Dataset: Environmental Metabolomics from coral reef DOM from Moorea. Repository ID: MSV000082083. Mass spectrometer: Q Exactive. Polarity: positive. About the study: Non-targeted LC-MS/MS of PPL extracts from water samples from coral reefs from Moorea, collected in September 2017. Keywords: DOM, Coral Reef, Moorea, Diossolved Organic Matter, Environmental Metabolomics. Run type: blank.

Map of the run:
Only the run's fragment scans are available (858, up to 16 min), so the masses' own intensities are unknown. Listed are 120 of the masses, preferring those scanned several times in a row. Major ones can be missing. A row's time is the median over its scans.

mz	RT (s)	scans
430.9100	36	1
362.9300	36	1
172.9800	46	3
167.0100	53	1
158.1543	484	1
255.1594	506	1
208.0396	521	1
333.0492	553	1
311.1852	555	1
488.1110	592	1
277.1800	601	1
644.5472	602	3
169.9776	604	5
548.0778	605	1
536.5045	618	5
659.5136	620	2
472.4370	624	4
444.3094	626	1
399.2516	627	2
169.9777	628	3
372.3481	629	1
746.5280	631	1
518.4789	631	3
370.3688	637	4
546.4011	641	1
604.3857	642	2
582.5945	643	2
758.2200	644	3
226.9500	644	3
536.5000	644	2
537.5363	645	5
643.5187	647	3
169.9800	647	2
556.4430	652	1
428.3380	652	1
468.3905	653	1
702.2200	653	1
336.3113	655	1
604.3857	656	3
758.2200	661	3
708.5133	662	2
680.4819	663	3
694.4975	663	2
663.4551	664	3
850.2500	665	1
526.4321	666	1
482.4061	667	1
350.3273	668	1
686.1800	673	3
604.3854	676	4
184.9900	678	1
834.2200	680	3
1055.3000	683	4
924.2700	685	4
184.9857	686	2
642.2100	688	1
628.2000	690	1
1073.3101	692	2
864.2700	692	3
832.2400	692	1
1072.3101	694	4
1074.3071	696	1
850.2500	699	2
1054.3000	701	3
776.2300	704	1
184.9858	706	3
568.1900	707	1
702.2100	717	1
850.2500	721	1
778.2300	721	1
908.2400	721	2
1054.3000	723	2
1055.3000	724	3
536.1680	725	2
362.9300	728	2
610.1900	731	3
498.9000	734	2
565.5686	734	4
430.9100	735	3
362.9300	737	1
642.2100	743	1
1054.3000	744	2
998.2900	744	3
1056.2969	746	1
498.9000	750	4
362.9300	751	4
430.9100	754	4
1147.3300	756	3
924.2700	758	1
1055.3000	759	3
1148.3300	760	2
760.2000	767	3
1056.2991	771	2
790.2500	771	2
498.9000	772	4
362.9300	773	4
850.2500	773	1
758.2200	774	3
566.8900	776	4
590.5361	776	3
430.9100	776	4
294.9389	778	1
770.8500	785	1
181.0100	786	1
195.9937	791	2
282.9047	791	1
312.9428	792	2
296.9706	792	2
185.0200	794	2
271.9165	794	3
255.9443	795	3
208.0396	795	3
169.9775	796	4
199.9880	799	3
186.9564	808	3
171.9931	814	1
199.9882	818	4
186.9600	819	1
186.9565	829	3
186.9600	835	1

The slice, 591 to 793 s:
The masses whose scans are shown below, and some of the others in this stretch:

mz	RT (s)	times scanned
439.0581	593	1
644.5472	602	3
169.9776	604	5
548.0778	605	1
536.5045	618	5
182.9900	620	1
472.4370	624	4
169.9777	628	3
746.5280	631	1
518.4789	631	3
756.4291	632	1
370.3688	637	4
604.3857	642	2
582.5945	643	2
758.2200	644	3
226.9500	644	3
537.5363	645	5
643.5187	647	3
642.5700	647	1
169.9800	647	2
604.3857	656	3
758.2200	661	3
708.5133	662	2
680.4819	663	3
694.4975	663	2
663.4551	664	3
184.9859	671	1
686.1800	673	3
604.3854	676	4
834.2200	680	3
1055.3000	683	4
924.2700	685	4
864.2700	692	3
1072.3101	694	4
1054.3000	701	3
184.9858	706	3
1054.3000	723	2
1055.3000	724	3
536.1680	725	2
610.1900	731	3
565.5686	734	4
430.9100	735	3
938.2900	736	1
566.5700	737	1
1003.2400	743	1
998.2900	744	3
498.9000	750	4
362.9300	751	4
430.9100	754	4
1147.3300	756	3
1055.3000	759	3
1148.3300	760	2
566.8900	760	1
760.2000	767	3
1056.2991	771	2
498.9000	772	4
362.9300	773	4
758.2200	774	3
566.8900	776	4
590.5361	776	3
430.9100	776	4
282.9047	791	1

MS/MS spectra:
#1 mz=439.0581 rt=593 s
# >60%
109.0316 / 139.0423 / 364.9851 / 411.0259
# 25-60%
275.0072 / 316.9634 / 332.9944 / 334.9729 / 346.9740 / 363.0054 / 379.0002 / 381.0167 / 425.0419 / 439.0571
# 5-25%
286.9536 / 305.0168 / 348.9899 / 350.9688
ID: Precursor loses C2H4 to 411.0259.

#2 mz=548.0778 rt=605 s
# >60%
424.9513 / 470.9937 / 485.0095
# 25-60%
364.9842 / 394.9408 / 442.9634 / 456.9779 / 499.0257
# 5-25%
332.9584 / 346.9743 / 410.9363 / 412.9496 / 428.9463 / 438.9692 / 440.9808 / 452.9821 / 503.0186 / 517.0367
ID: Precursor loses CH5N to 517.0367, C2H7N to 503.0186.

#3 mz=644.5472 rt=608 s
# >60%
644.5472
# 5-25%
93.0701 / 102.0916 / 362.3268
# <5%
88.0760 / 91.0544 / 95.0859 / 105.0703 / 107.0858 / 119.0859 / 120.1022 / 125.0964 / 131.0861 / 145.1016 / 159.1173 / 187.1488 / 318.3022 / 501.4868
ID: Best ion formula, uncertain: C37H74NO7+. Estimated probability 0.76.
Peak formulas, by exact mass: m/z 88.0760 C4H10NO+; m/z 91.0544 C7H7+; m/z 93.0701 C7H9+; m/z 95.0859 C7H11+; m/z 102.0916 C5H12NO+; m/z 105.0703 C8H9+; m/z 107.0858 C8H11+; m/z 119.0859 C9H11+; m/z 120.1022 C5H14NO2+; m/z 125.0964 C8H13O+; m/z 131.0861 C10H11+; m/z 145.1016 C11H13+; m/z 159.1173 C12H15+; m/z 187.1488 C14H19+; m/z 362.3268 C20H44NO4+; m/z 501.4868 C31H65O4+; m/z 644.5472 C37H74NO7+ precursor

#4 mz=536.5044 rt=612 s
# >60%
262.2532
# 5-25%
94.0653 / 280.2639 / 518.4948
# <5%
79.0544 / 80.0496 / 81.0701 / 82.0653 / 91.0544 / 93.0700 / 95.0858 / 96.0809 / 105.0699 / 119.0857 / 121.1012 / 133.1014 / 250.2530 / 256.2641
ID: C34H66NO3+; most likely C34H65NO3 as [M+H]+. No structure assigned. Estimated probability 0.99.
Peak formulas, by exact mass: m/z 94.0653 C6H8N+; m/z 96.0809 C6H10N+; m/z 250.2530 C17H32N+; m/z 262.2532 C18H32N+; m/z 280.2639 C18H34NO+; m/z 518.4948 C34H64NO2+ (loss of H2O)

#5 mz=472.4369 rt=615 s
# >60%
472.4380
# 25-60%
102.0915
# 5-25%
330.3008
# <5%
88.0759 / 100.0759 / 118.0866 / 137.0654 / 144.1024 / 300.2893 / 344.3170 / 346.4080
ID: The ion is C28H58NO4+. Estimated probability 0.98.
Peak formulas, by exact mass: m/z 88.0759 C4H10NO+; m/z 102.0915 C5H12NO+; m/z 118.0866 C5H12NO2+; m/z 330.3008 C19H40NO3+; m/z 344.3170 C20H42NO3+; m/z 472.4380 C28H58NO4+ precursor

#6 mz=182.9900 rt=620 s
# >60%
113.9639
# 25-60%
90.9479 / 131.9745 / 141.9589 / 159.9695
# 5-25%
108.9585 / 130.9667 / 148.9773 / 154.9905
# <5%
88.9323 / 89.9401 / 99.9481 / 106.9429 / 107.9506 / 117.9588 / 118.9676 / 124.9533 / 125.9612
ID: Likely inorganic or metal-containing ion. Estimated probability 0.80.

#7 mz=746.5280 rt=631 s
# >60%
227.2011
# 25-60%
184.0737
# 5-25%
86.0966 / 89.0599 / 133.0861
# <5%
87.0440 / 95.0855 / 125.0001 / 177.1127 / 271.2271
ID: Candidate ion formulas, none certain: C47H73NO4P+ 0.09.

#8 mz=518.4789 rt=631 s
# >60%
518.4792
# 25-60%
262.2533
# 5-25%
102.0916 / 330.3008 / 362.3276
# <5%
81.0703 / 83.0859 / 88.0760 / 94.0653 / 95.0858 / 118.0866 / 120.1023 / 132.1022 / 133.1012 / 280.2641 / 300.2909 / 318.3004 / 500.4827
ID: C30H64NO5+; most likely C30H64NO5 as [M]+. No structure assigned. Estimated probability 0.71.
Peak formulas, by exact mass: m/z 81.0703 C6H9+; m/z 83.0859 C6H11+; m/z 88.0760 C4H10NO+; m/z 94.0653 C6H8N+; m/z 95.0858 C7H11+; m/z 102.0916 C5H12NO+; m/z 118.0866 C5H12NO2+; m/z 120.1023 C5H14NO2+; m/z 132.1022 C6H14NO2+; m/z 133.1012 C10H13+; m/z 262.2533 C18H32N+; m/z 280.2641 C18H34NO+; m/z 300.2909 C18H38NO2+; m/z 318.3004 C18H40NO3+; m/z 330.3008 C19H40NO3+; m/z 362.3276 C20H44NO4+; m/z 518.4792 C30H64NO5+ precursor

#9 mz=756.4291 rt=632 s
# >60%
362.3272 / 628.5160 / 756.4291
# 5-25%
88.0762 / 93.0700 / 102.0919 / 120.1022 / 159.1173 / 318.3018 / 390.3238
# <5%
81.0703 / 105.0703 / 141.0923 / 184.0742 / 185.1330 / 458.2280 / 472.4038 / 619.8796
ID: Unassigned.

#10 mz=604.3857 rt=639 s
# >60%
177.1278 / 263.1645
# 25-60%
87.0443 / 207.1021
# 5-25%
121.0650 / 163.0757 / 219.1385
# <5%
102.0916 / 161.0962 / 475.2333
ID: [M+NH4]+ of C34H50O8, probably Cc1cc(CCC(=O)OCCOCCOCCOC(=O)CCc2cc(C)c(O)c(C(C)(C)C)c2)cc(C(C)(C)C)c1O. Estimated probability 0.85. Class: Benzene and substituted derivatives.
Peak formulas, by exact mass: m/z 87.0443 C4H7O2+; m/z 121.0650 C8H9O+; m/z 163.0757 C10H11O2+; m/z 177.1278 C12H17O+ (piece *Cc1cc(C)c(O)c(C(C)(C)C)c1); m/z 207.1021 C12H15O3+; m/z 219.1385 C14H19O2+ (piece *C(=O)CCc1cc(C)c(O)c(C(C)(C)C)c1); m/z 263.1645 C16H23O3+ (piece *CCOC(=O)CCc1cc(C)c(O)c(C(C)(C)C)c1)
Structure candidates for C34H50O8 [M+NH4]+, most likely first: 0.85 Cc1cc(CCC(=O)OCCOCCOCCOC(=O)CCc2cc(C)c(O)c(C(C)(C)C)c2)cc(C(C)(C)C)c1O; 0.15 other

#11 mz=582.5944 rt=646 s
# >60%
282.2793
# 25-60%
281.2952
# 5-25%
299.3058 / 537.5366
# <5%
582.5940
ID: C36H76N3O2+; most likely C36H72N2O2 as [M+NH4]+. No structure assigned. Estimated probability 0.76.
Peak formulas, by exact mass: m/z 281.2952 C18H37N2+; m/z 282.2793 C18H36NO+; m/z 299.3058 C18H39N2O+; m/z 537.5366 C34H69N2O2+ (loss of C2H7N); m/z 582.5940 C36H76N3O2+ precursor
Structure candidates for C36H72N2O2 [M+NH4]+, most likely first: 0.63 N-[2-(hexadecanoylamino)ethyl]octadecanamide, CCCCCCCCCCCCCCCCCC(=O)NCCNC(=O)CCCCCCCCCCCCCCC; 0.37 other

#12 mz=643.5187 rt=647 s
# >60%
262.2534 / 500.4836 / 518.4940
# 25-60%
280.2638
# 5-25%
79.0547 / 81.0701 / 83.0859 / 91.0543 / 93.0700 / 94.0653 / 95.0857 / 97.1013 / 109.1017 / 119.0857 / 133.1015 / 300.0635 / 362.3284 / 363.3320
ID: C36H72N2O5P+; most likely C36H71N2O5P as [M+H]+. No structure assigned. Estimated probability 0.71.
Peak formulas, by exact mass: m/z 79.0547 C6H7+; m/z 81.0701 C6H9+; m/z 83.0859 C6H11+; m/z 91.0543 C7H7+; m/z 93.0700 C7H9+; m/z 94.0653 C6H8N+; m/z 95.0857 C7H11+; m/z 97.1013 C7H13+; m/z 109.1017 C8H13+; m/z 119.0857 C9H11+; m/z 133.1015 C10H13+; m/z 262.2534 C18H32N+; m/z 280.2638 C18H34NO+; m/z 500.4836 C34H62NO+; m/z 518.4940 C34H64NO2+
Structure candidates for C36H71N2O5P [M+H]+, most likely first: 0.46 CCCCCCCCCC=CCCC=CC(O)C(COP(=O)(O)CCN)NC(=O)CCCCCCCCCCCCCCC; 0.54 other

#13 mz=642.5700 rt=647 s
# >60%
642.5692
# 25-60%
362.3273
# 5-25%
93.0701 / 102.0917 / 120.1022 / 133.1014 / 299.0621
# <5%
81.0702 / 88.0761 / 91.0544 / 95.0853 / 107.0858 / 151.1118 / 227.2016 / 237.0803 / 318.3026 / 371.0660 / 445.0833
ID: Not annotated.

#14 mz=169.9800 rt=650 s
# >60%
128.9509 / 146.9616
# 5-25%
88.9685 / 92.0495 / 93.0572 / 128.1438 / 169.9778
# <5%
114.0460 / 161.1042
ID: Likely inorganic or metal-containing ion. Estimated probability 0.80.

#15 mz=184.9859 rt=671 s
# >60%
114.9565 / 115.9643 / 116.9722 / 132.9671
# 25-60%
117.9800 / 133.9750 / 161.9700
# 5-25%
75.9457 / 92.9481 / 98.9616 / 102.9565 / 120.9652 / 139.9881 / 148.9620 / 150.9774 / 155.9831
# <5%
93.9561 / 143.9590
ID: Likely inorganic or metal-containing ion. Estimated probability 0.80.

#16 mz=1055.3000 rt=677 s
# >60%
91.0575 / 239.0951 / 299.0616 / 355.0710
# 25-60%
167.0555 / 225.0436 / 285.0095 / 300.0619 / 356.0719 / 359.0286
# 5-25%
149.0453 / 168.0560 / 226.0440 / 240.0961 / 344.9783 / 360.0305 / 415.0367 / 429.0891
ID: Likely siloxane background ion. Estimated probability 0.95.

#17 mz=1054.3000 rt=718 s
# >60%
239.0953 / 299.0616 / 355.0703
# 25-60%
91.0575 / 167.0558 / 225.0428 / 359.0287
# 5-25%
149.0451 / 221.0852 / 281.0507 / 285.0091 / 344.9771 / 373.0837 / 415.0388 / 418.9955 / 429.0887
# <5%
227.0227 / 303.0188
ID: Likely siloxane background ion. Estimated probability 0.95.

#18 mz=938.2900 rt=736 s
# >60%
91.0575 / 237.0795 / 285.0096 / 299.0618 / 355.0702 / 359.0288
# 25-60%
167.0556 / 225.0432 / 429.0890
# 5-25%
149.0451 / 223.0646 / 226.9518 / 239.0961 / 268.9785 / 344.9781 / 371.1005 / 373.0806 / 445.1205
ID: Likely siloxane background ion. Estimated probability 0.95.

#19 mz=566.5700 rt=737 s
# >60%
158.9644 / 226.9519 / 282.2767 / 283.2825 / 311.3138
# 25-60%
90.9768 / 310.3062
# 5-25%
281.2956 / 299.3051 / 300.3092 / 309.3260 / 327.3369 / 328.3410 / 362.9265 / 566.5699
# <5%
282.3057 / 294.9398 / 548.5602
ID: The ion is C36H73N2O2+. What was isolated is the M+1 isotope of that ion.

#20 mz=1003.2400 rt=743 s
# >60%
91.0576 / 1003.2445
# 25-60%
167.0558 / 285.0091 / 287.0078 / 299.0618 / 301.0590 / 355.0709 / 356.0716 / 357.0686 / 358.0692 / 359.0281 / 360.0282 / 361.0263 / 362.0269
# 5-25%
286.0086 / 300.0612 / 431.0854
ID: No confident match or formula.

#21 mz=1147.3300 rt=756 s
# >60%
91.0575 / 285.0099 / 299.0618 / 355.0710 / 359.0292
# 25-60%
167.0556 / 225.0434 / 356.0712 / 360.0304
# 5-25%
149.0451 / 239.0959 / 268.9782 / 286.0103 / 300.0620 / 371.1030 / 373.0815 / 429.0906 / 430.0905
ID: Likely siloxane background ion. Estimated probability 0.95.

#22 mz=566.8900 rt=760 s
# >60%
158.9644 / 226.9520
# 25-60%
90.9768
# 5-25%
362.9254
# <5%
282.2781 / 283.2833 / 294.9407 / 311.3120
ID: Likely salt cluster ion. Estimated probability 0.80.

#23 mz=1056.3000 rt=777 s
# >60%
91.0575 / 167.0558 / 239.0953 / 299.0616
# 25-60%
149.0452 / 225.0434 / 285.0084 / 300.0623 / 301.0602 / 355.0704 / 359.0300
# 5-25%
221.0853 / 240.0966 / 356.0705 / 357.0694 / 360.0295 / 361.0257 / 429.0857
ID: Likely siloxane background ion. Estimated probability 0.95.

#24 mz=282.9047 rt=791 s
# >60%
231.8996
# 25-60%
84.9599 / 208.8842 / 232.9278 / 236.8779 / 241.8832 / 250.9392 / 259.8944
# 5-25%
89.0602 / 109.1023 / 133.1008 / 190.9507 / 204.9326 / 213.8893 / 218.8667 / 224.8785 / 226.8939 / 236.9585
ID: Likely inorganic or metal-containing ion. Estimated probability 0.80.

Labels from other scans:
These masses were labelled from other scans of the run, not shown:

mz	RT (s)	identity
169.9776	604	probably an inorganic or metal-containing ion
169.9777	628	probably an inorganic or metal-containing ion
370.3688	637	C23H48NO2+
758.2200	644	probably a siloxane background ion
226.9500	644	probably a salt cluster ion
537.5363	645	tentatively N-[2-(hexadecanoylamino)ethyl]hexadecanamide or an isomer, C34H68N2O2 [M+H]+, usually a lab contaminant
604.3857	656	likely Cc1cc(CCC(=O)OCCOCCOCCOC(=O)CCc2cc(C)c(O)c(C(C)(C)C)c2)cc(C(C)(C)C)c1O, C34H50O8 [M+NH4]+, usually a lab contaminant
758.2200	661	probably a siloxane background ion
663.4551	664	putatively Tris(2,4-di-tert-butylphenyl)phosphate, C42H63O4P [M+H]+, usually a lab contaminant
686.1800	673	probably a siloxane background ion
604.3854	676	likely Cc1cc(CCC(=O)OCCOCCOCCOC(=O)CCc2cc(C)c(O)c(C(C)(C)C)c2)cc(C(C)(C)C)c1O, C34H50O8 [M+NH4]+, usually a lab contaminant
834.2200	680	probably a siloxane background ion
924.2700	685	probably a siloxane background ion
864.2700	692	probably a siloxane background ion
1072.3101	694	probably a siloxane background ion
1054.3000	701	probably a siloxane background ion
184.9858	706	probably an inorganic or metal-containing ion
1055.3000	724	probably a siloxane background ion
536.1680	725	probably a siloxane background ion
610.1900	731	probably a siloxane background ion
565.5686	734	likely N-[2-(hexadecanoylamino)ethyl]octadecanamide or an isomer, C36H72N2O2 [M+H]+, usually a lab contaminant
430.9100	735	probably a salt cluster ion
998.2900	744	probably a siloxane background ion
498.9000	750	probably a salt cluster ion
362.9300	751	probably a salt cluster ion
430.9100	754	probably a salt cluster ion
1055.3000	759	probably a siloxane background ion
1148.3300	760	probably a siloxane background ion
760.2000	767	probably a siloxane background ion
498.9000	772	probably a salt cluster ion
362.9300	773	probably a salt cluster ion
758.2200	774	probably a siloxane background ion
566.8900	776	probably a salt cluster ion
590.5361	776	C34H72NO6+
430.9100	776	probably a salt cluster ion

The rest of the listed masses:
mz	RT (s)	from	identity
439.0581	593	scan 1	unlabelled
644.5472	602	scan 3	tentatively C37H74NO7+
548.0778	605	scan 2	unlabelled
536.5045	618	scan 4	probably C34H65NO3 [M+H]+
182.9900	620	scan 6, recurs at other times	probably an inorganic or metal-containing ion (perhaps background, or a peak's tail)
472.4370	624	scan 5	C28H58NO4+
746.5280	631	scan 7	unlabelled
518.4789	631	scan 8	probably C30H64NO5 [M]+
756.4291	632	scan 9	unlabelled
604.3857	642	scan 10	likely Cc1cc(CCC(=O)OCCOCCOCCOC(=O)CCc2cc(C)c(O)c(C(C)(C)C)c2)cc(C(C)(C)C)c1O, C34H50O8 [M+NH4]+, usually a lab contaminant
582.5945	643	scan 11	probably C36H72N2O2 [M+NH4]+
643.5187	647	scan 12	probably C36H71N2O5P [M+H]+
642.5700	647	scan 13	unlabelled
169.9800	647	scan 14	probably an inorganic or metal-containing ion
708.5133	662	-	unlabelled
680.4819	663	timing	probably [M+NH4]+ of the molecule that gives 663.4551 (putatively Tris(2,4-di-tert-butylphenyl)phosphate), usually a lab contaminant
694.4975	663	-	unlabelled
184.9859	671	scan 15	probably an inorganic or metal-containing ion
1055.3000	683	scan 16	probably a siloxane background ion
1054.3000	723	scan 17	probably a siloxane background ion
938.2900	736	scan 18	probably a siloxane background ion
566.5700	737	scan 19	perhaps an isotope peak of C36H73N2O2+
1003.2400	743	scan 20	unlabelled
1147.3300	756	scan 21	probably a siloxane background ion
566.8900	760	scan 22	probably a salt cluster ion
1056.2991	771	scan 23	probably a siloxane background ion
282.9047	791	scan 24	probably an inorganic or metal-containing ion

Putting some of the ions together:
- At 664 s, 2 masses probably come from one molecule, putatively Tris(2,4-di-tert-butylphenyl)phosphate (C42H63O4P), usually a lab contaminant: 663.4551 [M+H]+ and 680.4819 [M+NH4]+.